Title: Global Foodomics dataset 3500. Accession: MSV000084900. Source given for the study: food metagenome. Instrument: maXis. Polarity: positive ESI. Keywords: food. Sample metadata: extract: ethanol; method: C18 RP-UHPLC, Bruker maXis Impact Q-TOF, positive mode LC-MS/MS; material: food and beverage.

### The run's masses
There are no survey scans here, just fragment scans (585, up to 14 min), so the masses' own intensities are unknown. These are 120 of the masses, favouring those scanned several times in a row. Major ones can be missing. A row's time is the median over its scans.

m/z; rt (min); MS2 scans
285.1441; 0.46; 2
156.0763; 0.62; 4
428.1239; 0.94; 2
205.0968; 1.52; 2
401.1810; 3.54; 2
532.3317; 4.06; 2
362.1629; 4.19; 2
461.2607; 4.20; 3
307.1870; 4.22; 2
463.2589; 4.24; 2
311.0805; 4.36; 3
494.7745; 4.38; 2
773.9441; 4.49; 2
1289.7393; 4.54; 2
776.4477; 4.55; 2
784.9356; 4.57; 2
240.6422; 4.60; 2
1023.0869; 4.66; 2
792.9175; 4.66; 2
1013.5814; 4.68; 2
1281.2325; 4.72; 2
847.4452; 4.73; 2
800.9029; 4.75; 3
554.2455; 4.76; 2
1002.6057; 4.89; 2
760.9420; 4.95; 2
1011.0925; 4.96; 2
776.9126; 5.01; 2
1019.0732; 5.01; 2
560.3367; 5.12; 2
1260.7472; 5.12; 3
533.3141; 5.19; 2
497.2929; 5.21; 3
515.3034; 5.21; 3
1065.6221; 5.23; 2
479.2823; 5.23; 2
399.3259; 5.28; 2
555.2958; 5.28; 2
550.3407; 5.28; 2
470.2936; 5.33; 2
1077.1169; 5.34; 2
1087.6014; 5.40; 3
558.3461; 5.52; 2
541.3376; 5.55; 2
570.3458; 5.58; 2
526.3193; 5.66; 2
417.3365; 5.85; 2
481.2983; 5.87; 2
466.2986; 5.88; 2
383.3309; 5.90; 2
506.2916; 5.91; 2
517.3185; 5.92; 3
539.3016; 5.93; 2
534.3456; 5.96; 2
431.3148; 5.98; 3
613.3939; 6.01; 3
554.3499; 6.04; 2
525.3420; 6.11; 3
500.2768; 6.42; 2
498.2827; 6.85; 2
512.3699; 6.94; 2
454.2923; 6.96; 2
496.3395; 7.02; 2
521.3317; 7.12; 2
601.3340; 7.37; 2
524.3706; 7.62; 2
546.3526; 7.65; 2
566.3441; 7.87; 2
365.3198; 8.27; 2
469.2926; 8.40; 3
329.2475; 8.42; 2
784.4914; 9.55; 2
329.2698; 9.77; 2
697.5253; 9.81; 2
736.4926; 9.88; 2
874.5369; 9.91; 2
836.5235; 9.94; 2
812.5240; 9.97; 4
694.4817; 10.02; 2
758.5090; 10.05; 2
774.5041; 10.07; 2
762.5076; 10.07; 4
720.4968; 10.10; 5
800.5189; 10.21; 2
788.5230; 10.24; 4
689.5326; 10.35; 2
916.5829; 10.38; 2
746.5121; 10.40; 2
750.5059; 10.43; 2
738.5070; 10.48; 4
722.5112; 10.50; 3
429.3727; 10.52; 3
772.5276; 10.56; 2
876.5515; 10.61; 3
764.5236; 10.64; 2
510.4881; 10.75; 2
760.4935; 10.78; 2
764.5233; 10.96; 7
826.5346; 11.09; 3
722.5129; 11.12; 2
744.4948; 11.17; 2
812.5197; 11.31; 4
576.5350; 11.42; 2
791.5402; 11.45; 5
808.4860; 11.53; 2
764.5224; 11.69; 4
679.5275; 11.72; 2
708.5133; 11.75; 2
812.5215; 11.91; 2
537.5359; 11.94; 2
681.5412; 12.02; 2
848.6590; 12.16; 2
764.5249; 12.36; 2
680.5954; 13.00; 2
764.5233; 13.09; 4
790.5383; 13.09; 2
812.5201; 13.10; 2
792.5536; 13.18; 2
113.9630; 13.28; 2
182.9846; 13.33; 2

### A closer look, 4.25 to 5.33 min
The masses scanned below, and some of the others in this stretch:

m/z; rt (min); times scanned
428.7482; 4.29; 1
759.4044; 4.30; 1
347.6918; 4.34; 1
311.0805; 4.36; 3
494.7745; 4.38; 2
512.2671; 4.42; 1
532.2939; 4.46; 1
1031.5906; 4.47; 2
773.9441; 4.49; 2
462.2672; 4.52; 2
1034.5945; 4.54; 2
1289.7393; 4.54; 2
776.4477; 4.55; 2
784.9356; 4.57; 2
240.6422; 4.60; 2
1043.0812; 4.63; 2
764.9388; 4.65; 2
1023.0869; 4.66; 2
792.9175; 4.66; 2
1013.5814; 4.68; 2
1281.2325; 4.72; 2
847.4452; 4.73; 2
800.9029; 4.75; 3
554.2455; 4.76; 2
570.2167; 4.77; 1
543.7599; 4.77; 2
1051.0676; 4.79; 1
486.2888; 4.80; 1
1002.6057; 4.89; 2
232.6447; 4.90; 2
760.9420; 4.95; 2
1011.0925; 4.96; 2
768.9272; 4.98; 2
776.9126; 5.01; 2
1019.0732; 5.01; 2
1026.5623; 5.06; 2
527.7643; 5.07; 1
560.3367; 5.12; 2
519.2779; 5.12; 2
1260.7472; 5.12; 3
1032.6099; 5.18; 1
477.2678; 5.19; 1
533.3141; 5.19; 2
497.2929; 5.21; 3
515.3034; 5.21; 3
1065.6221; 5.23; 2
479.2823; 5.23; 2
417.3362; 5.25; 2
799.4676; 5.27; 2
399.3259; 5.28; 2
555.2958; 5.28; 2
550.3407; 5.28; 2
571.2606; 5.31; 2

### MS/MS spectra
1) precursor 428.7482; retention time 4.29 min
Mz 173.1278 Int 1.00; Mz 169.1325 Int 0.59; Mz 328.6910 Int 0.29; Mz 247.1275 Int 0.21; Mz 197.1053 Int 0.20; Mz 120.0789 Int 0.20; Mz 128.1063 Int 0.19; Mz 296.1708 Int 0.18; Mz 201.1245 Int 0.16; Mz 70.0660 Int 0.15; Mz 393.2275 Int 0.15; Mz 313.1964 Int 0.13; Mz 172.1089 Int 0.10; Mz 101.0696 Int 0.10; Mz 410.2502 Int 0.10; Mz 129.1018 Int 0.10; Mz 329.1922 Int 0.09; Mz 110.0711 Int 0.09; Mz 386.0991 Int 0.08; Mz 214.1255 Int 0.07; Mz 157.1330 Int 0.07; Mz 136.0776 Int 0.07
Fragments with one fitting formula: 173.1278 C8H17N2O2+, 157.1330 C8H17N2O+, 129.1018 C6H13N2O+, 128.1063 C7H14NO+.

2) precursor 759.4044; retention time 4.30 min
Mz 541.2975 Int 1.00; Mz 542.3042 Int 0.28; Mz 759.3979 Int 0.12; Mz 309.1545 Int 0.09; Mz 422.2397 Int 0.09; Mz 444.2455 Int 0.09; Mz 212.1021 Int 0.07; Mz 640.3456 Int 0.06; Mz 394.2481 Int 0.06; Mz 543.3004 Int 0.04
Ion formula probably C39H56N6NaO8+. This ion alone may not settle the call. (p = 0.69).
Fragment ions: 212.1021 C9H14N3O3+ | 759.3979 C39H56N6NaO8+ precursor

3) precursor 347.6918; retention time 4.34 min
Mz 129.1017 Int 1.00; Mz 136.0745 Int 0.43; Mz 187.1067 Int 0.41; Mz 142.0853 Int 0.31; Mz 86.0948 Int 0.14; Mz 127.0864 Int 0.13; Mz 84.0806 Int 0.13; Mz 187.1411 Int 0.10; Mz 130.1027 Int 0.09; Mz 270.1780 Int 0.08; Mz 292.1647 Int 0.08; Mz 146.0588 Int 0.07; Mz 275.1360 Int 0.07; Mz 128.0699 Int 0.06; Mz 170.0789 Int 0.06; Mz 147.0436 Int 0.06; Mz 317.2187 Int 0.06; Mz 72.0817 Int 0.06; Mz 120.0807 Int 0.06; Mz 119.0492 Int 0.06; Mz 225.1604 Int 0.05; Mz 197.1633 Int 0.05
Fragments with one fitting formula: 129.1017 C6H13N2O+, 128.0699 C6H10NO2+, 127.0864 C6H11N2O+, 120.0807 C8H10N+, 84.0806 C5H10N+.

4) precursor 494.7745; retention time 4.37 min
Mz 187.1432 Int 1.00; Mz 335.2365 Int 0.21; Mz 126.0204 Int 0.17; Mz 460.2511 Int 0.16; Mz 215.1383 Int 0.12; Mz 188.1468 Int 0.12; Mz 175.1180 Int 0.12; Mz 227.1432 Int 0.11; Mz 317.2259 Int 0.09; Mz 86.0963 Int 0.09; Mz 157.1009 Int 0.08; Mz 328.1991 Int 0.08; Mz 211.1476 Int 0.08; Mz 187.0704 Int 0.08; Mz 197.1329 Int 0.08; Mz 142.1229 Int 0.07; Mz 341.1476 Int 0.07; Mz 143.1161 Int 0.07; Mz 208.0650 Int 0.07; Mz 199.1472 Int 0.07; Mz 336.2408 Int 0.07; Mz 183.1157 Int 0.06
Fragments with one fitting formula: 157.1009 C12H13+, 86.0963 C5H12N+.

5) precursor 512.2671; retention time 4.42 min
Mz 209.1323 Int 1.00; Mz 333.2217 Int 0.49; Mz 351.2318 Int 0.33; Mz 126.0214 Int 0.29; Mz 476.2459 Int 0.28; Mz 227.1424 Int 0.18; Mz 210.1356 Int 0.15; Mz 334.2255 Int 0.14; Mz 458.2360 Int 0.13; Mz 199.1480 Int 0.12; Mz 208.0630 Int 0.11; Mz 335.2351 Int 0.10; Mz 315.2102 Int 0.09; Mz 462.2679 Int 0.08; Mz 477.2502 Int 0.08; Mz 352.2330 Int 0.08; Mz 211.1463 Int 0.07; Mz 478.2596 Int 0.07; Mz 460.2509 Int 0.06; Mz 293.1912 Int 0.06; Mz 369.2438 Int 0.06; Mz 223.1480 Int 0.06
C26H42NO7S+; most likely C26H41NO7S as [M+H]+. No structure assigned. (p = 0.77). Likely class: Steroids and steroid derivatives.
Fragment ions: 126.0214 C2H8NO3S+ | 199.1480 C15H19+ | 208.0630 C7H14NO4S+ | 209.1323 C16H17+ | 211.1463 C16H19+ | 223.1480 C17H19+ | 227.1424 C16H19O+ | 293.1912 C18H29OS+ | 315.2102 C24H27+ | 333.2217 C21H33OS+ | 335.2351 C24H31O+ | 351.2318 C24H31O2+ | 369.2438 C21H37O3S+ | 458.2360 C26H36NO4S+ | 476.2459 C26H38NO5S+
Possible structures for C26H41NO7S [M+H]+ (probability): CC(CCC(=O)NCCS(=O)(=O)O)C1CCC2C3C(O)CC4=CC(=O)CCC4(C)C3CC(O)C12C (in silico) 0.11 | other 0.89

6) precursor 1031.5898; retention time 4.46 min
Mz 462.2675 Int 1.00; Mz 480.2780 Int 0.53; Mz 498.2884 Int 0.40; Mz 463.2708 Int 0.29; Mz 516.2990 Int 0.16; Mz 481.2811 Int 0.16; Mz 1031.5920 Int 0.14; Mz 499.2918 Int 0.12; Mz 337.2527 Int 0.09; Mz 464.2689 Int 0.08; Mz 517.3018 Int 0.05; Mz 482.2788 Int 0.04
The ion is C52H91N2O14S2+. (p = 1.00). Likely class: Steroids and steroid derivatives.
Fragment ions: 337.2527 C24H33O+ | 1031.5920 C52H91N2O14S2+ precursor

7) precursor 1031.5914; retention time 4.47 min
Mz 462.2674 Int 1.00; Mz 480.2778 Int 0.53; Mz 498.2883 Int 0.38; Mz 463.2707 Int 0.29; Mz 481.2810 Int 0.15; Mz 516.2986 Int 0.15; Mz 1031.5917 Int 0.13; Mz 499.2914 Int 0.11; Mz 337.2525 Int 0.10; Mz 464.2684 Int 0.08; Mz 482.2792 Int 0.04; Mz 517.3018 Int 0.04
The ion is C52H91N2O14S2+. (p = 1.00).
Fragment ions: 337.2525 C24H33O+ | 1031.5917 C52H91N2O14S2+ precursor

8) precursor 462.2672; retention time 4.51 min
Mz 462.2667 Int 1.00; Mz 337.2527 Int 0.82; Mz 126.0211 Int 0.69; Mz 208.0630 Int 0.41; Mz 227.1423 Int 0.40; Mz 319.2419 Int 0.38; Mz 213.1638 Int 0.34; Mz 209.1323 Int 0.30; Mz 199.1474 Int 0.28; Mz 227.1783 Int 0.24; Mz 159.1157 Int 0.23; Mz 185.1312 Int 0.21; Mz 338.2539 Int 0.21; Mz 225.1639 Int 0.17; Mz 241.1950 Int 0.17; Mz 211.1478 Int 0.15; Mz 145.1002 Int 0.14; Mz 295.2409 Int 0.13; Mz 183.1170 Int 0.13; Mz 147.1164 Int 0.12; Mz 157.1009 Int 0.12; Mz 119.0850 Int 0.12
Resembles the [M+H-2H2O]+ spectrum of Taurodeoxycholic acid (CC(CCC(=O)NCCS(=O)(=O)O)C1CCC2C3CCC4CC(O)CCC4(C)C3CC(O)C12C, m/z 464.2829); the precursor differs by -H2. That gives C26H40NO4S+.
Fragment ions: 119.0850 C9H11+ | 126.0211 C2H8NO3S+ | 145.1002 C11H13+ | 147.1164 C11H15+ | 157.1009 C12H13+ | 159.1157 C12H15+ | 185.1312 C14H17+ | 199.1474 C15H19+ | 208.0630 C7H14NO4S+ | 209.1323 C16H17+ | 211.1478 C16H19+ | 227.1423 C16H19O+ | 227.1783 C17H23+ | 241.1950 C18H25+ | 319.2419 C24H31+ | 337.2527 C24H33O+ | 462.2667 C26H40NO4S+ precursor

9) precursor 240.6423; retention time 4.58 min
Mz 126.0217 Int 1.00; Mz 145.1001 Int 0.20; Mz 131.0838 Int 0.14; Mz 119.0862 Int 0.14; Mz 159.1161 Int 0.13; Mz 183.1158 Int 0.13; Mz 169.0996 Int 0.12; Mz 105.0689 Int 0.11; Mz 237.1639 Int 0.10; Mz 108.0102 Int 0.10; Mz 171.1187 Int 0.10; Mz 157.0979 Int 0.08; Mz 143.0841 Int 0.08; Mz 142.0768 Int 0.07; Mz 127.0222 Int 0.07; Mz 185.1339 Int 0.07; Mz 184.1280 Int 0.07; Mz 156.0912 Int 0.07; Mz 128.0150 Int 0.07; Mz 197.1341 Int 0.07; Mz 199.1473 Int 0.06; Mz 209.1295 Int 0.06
No confident match or formula.

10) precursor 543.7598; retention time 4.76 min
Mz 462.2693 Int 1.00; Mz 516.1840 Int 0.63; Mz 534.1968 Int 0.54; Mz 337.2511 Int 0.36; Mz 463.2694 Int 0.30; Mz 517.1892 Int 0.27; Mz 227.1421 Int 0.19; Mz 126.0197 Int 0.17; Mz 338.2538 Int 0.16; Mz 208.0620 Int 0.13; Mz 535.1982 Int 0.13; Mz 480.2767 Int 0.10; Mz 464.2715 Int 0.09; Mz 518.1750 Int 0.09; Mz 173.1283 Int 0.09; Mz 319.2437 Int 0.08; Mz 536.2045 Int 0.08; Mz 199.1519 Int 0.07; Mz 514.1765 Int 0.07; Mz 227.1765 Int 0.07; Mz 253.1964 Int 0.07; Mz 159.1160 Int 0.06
Fragments with one fitting formula: 159.1160 C12H15+.

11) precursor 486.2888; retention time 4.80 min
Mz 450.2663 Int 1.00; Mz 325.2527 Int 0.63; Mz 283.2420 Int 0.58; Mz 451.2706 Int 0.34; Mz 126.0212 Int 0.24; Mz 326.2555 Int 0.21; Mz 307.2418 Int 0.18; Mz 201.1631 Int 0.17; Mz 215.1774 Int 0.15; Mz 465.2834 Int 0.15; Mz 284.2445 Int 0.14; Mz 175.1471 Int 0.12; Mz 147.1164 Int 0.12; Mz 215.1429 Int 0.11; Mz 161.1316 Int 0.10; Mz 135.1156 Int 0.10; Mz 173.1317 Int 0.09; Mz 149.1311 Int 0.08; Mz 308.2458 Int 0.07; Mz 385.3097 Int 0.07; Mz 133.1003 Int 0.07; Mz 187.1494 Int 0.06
[M+H]+ of C25H43NO6S; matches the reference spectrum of CC(CC(=O)NCCS(=O)(=O)O)C1CCC2C3C(O)CC4CC(O)CCC4(C)C3CCC12C.
Fragment ions: 126.0212 C2H8NO3S+ | 133.1003 C10H13+ | 135.1156 C10H15+ | 147.1164 C11H15+ | 149.1311 C11H17+ | 161.1316 C12H17+ | 173.1317 C13H17+ | 175.1471 C13H19+ | 201.1631 C15H21+ | 215.1429 C15H19O+ | 283.2420 C21H31+ | 307.2418 C23H31+ | 450.2663 C25H40NO4S+

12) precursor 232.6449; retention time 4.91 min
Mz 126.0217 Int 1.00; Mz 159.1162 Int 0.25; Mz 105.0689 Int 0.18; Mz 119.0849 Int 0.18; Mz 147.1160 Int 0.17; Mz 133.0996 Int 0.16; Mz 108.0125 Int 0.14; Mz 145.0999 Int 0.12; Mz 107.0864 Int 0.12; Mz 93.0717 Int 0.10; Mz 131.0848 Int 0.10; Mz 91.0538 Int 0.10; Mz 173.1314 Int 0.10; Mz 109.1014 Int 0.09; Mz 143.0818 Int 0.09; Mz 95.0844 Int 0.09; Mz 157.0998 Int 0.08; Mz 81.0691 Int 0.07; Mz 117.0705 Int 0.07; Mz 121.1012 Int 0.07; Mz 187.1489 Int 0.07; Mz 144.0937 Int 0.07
No annotation.

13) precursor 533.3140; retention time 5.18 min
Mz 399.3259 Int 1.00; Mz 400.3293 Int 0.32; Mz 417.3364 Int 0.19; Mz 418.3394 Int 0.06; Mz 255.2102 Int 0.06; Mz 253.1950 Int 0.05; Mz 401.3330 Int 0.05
C27H49O8S+; most likely C27H48O8S as [M+H]+. No structure assigned. (p = 0.96).
Fragment ions: 253.1950 C19H25+ | 255.2102 C19H27+ | 399.3259 C24H47O2S+ | 417.3364 C24H49O3S+
Possible structures for C27H48O8S [M+H]+ (probability): 5b-Cyprinol sulfate, CC(CCCC(CO)COS(=O)(=O)O)C1CCC2C3C(O)CC4CC(O)CCC4(C)C3CC(O)C12C 0.25 | CC(CCCC(CO)CO)C1CCC2C3C(O)CC4CC(OS(=O)(=O)O)CCC4(C)C3CC(O)C12C 0.09 | CC(CO)C(CCC(C)C1CCC2C3C(O)CC4CC(O)CCC4(C)C3CC(O)C12C)OS(=O)(=O)O (in silico) 0.03 | other 0.63

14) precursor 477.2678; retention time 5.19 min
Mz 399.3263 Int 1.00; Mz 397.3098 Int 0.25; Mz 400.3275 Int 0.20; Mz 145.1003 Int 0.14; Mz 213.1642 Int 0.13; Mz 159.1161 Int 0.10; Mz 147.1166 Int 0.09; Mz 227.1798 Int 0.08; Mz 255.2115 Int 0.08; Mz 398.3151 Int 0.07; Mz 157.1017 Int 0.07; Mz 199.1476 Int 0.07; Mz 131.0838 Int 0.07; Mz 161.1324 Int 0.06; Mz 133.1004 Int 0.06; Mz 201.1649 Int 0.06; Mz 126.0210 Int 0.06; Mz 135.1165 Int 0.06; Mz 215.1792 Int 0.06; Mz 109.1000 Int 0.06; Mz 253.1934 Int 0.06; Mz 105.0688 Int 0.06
Neutral losses: SO3 to 397.3098. Fragments with one fitting formula: 161.1324 C12H17+, 159.1161 C12H15+, 147.1166 C11H15+, 145.1003 C11H13+, 135.1165 C10H15+, 133.1004 C10H13+, 109.1000 C8H13+, 105.0688 C8H9+.

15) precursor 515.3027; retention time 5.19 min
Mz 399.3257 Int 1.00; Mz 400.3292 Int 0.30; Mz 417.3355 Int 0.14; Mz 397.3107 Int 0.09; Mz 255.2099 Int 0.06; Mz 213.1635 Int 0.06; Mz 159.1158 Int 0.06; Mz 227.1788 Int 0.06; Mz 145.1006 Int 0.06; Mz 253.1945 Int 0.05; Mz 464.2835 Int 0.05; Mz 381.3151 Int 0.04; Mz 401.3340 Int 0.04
The ion is C27H47O7S+. (p = 1.00).
Fragment ions: 145.1006 C11H13+ | 159.1158 C12H15+ | 213.1635 C16H21+ | 227.1788 C17H23+ | 253.1945 C19H25+ | 255.2099 C19H27+ | 381.3151 C24H45OS+ | 397.3107 C24H45O2S+ | 399.3257 C24H47O2S+ | 417.3355 C27H45O3+

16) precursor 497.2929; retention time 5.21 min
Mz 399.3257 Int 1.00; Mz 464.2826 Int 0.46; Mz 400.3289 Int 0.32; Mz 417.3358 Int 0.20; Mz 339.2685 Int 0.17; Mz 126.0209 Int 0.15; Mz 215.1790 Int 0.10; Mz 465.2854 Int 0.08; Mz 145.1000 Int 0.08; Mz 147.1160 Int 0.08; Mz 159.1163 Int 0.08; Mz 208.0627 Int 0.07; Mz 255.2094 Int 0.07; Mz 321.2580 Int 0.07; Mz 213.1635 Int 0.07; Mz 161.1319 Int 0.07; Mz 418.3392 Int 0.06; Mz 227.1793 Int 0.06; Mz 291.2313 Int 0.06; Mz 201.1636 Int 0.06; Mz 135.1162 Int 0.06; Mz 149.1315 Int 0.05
5b-Cyprinol sulfate, CC(CCCC(CO)COS(=O)(=O)O)C1CCC2C3C(O)CC4CC(O)CCC4(C)C3CC(O)C12C or a close isomer (C27H48O8S, [M+H-2H2O]+). (p = 0.95).
Fragment ions: 135.1162 C10H15+ | 145.1000 C11H13+ | 147.1160 C11H15+ | 149.1315 C11H17+ | 159.1163 C12H15+ | 161.1319 C12H17+ | 201.1636 C15H21+ | 213.1635 C16H21+ | 215.1790 C16H23+ | 227.1793 C17H23+ | 255.2094 C19H27+ | 291.2313 C19H31O2+ | 321.2580 C21H37S+ | 339.2685 C21H39OS+ | 399.3257 C27H43O2+ | 417.3358 C27H45O3+
Possible structures for C27H48O8S [M+H-2H2O]+ (probability): 5b-Cyprinol sulfate, CC(CCCC(CO)COS(=O)(=O)O)C1CCC2C3C(O)CC4CC(O)CCC4(C)C3CC(O)C12C 0.29 | other 0.71

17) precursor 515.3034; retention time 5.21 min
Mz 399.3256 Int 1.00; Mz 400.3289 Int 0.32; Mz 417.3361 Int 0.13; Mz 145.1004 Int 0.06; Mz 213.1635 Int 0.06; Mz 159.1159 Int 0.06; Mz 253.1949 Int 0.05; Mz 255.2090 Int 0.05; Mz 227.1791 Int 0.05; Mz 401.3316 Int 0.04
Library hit: CARP toxin; C27H48O8S; [M+H-H2O]+; CC(CCCC(CO)COS(=O)(=O)O)C1CCC2C3C(O)CC4CC(O)CCC4(C)C3CC(O)C12C.
Fragment ions: 145.1004 C11H13+ | 159.1159 C12H15+ | 213.1635 C16H21+ | 227.1791 C17H23+ | 253.1949 C19H25+ | 255.2090 C19H27+ | 399.3256 C24H47O2S+ | 417.3361 C27H45O3+

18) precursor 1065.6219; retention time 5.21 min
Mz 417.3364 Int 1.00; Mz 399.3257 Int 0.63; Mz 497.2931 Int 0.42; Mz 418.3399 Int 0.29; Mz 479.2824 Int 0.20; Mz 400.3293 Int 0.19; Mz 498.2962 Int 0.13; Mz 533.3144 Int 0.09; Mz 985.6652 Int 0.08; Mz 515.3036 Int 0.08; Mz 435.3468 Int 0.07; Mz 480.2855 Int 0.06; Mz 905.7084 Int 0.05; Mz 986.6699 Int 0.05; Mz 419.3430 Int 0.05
Appears at about the same time as scan 16, and the two masses fit one molecule, C27H48O8S, as [M+H-2H2O]+ there and [2M+H]+ here. That would make the ion C54H97O16S2+.
Possible structures for C27H48O8S [2M+H]+ (probability): 5b-Cyprinol sulfate, CC(CCCC(CO)COS(=O)(=O)O)C1CCC2C3C(O)CC4CC(O)CCC4(C)C3CC(O)C12C 0.24 | CC(CCCC(CO)COS(=O)(=O)O)C1CCC2C3C(O)CC4CC(O)CCC4(C)C3C(O)CC12C 0.07 | CC(CCCC(C)(O)COS(=O)(=O)O)C1CCC2C3C(O)CC4CC(O)CCC4(C)C3CC(O)C12C 0.03 | other 0.66

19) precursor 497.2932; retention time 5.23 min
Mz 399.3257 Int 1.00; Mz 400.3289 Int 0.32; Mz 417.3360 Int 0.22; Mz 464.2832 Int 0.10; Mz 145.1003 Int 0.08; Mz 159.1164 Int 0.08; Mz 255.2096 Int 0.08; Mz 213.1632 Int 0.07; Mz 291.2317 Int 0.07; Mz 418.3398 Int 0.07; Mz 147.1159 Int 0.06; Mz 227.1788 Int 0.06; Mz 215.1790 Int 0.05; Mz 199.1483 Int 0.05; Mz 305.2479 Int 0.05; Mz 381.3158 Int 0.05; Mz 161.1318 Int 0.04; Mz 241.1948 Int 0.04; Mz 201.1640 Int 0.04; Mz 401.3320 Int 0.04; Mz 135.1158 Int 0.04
The ion is C27H45O6S+. (p = 1.00).
Fragment ions: 135.1158 C10H15+ | 145.1003 C11H13+ | 147.1159 C11H15+ | 159.1164 C12H15+ | 161.1318 C12H17+ | 213.1632 C16H21+ | 215.1790 C16H23+ | 227.1788 C17H23+ | 241.1948 C18H25+ | 255.2096 C19H27+ | 291.2317 C19H31O2+ | 381.3158 C24H45OS+ | 399.3257 C27H43O2+ | 417.3360 C27H45O3+

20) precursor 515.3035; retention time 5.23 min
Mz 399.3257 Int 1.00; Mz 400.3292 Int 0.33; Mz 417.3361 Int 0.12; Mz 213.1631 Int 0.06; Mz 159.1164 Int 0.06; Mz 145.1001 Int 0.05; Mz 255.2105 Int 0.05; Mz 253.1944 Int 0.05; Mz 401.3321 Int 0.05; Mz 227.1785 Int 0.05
[M+H-H2O]+, C27H48O8S, CC(CCCC(CO)COS(=O)(=O)O)C1CCC2C3C(O)CC4CC(O)CCC4(C)C3CC(O)C12C, CARP toxin [level 2] Ambiguous: CC(CCCC(C)(O)COS(=O)(=O)O)C1CCC2C3C(O)CC4CC(O)CCC4(C)C3CC(O)C12C fits too.
Fragment ions: 145.1001 C11H13+ | 159.1164 C12H15+ | 213.1631 C16H21+ | 227.1785 C17H23+ | 253.1944 C19H25+ | 255.2105 C19H27+ | 399.3257 C24H47O2S+ | 417.3361 C27H45O3+

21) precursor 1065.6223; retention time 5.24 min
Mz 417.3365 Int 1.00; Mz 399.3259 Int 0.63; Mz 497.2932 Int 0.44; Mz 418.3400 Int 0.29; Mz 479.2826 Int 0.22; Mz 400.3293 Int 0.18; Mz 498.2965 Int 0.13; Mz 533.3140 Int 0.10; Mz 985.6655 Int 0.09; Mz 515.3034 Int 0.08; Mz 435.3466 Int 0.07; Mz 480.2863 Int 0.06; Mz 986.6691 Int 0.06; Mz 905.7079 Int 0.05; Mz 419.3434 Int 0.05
Appears at about the same time as scan 16, and together they fit one molecule, C27H48O8S, as [M+H-2H2O]+ there and [2M+H]+ here. So this ion is probably C54H97O16S2+.
Fragment ions: 399.3259 C24H47O2S+ | 417.3365 C24H49O3S+
Possible structures for C27H48O8S [2M+H]+ (probability): 5b-Cyprinol sulfate, CC(CCCC(CO)COS(=O)(=O)O)C1CCC2C3C(O)CC4CC(O)CCC4(C)C3CC(O)C12C 0.24 | CC(CCCC(CO)COS(=O)(=O)O)C1CCC2C3C(O)CC4CC(O)CCC4(C)C3C(O)CC12C 0.07 | CC(CCCC(C)(O)COS(=O)(=O)O)C1CCC2C3C(O)CC4CC(O)CCC4(C)C3CC(O)C12C 0.03 | other 0.66

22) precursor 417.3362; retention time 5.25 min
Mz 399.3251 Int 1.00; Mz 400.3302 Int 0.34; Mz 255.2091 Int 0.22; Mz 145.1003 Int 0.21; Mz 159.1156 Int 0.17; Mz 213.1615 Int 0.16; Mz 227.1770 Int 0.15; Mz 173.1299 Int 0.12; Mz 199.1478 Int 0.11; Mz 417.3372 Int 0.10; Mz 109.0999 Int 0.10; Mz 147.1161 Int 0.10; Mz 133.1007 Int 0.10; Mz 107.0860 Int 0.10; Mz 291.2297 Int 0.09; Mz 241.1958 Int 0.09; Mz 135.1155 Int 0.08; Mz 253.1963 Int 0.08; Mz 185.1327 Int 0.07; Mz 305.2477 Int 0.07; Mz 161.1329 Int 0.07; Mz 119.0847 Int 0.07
The ion is C27H45O3+. (p = 1.00).
Fragment ions: 107.0860 C8H11+ | 109.0999 C8H13+ | 119.0847 C9H11+ | 133.1007 C10H13+ | 135.1155 C10H15+ | 145.1003 C11H13+ | 147.1161 C11H15+ | 159.1156 C12H15+ | 199.1478 C15H19+ | 255.2091 C19H27+ | 291.2297 C19H31O2+ | 399.3251 C27H43O2+ | 417.3372 C27H45O3+ precursor

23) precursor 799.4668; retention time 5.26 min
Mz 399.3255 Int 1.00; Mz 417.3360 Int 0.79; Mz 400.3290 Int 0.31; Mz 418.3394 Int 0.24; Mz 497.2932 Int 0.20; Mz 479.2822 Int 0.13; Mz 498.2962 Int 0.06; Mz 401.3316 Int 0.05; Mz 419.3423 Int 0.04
Ion formula probably C41H68NO14+. What was isolated is the M+1 isotope of that ion. (p = 0.60)

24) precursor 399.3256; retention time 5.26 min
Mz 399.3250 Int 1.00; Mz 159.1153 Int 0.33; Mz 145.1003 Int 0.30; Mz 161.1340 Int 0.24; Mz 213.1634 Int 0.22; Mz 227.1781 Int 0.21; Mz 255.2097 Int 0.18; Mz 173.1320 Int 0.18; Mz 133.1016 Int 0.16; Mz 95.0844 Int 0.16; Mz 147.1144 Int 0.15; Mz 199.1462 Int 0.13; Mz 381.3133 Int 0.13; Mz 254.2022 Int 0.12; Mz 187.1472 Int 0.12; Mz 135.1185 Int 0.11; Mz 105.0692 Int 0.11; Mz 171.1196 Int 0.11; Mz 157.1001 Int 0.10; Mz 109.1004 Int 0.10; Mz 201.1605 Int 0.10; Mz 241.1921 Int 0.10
The ion is C27H43O2+. (p = 1.00). Likely class: Steroids and steroid derivatives.
Fragment ions: 95.0844 C7H11+ | 105.0692 C8H9+ | 109.1004 C8H13+ | 145.1003 C11H13+ | 157.1001 C12H13+ | 159.1153 C12H15+ | 173.1320 C13H17+ | 187.1472 C14H19+ | 213.1634 C16H21+ | 227.1781 C17H23+ | 254.2022 C19H26+• | 255.2097 C19H27+ | 381.3133 C27H41O+ | 399.3250 C27H43O2+ precursor

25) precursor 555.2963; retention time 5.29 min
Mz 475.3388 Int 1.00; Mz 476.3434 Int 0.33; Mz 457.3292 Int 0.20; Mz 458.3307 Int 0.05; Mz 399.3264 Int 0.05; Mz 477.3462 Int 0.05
The ion is C27H48NaO8S+. (p = 1.00).
Fragment ions: 399.3264 C24H47O2S+ | 475.3388 C27H48NaO5+

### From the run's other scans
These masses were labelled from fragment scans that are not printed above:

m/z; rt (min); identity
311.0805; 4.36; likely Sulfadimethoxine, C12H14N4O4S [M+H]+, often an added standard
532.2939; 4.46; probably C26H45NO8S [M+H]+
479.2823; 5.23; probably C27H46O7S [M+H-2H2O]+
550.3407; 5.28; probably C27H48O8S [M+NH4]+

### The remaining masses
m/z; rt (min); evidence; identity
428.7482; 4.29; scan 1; no label
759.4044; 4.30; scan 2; tentatively C39H56N6NaO8+
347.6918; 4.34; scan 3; no label
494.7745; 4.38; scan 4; no label
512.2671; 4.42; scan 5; probably C26H41NO7S [M+H]+
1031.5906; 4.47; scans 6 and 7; C52H91N2O14S2+
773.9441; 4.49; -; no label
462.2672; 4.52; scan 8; C26H40NO4S+
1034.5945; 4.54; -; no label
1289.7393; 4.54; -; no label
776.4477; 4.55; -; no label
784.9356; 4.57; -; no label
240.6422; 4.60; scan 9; no label
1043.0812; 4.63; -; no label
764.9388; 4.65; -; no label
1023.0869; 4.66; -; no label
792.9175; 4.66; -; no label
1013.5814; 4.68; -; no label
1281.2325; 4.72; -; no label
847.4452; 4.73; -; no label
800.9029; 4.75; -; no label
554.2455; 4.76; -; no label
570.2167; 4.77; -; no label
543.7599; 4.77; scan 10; no label
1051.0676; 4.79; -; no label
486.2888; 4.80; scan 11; putatively CC(CC(=O)NCCS(=O)(=O)O)C1CCC2C3C(O)CC4CC(O)CCC4(C)C3CCC12C, C25H43NO6S [M+H]+
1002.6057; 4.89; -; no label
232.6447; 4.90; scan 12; no label
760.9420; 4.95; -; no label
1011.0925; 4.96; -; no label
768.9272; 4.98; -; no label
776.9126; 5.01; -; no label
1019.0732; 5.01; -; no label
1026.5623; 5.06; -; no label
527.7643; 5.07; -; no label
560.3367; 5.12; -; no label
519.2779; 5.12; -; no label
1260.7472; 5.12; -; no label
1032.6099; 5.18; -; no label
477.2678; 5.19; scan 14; no label
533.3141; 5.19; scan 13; probably C27H48O8S [M+H]+
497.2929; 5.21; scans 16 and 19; 5b-Cyprinol sulfate or an isomer, C27H48O8S [M+H-2H2O]+
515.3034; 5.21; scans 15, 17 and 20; putatively CARP toxin, C27H48O8S [M+H-H2O]+
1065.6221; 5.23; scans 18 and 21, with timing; probably [2M+H]+ of the molecule that gives 497.2929 (5b-Cyprinol sulfate or an isomer)
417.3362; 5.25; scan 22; C27H45O3+
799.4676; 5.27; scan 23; perhaps an isotope peak of C41H68NO14+
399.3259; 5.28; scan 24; C27H43O2+
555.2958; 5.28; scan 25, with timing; probably [M+Na]+ of the molecule that gives 550.3407 (C27H48O8S)
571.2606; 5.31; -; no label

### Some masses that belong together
- At 5.21 min, 2 masses probably come from one molecule, 5b-Cyprinol sulfate or an isomer (C27H48O8S): 497.2929 [M+H-2H2O]+ and 1065.6221 [2M+H]+.
- At 5.28 min, 2 masses probably come from one molecule, C27H48O8S: 550.3407 [M+NH4]+ and 555.2958 [M+Na]+.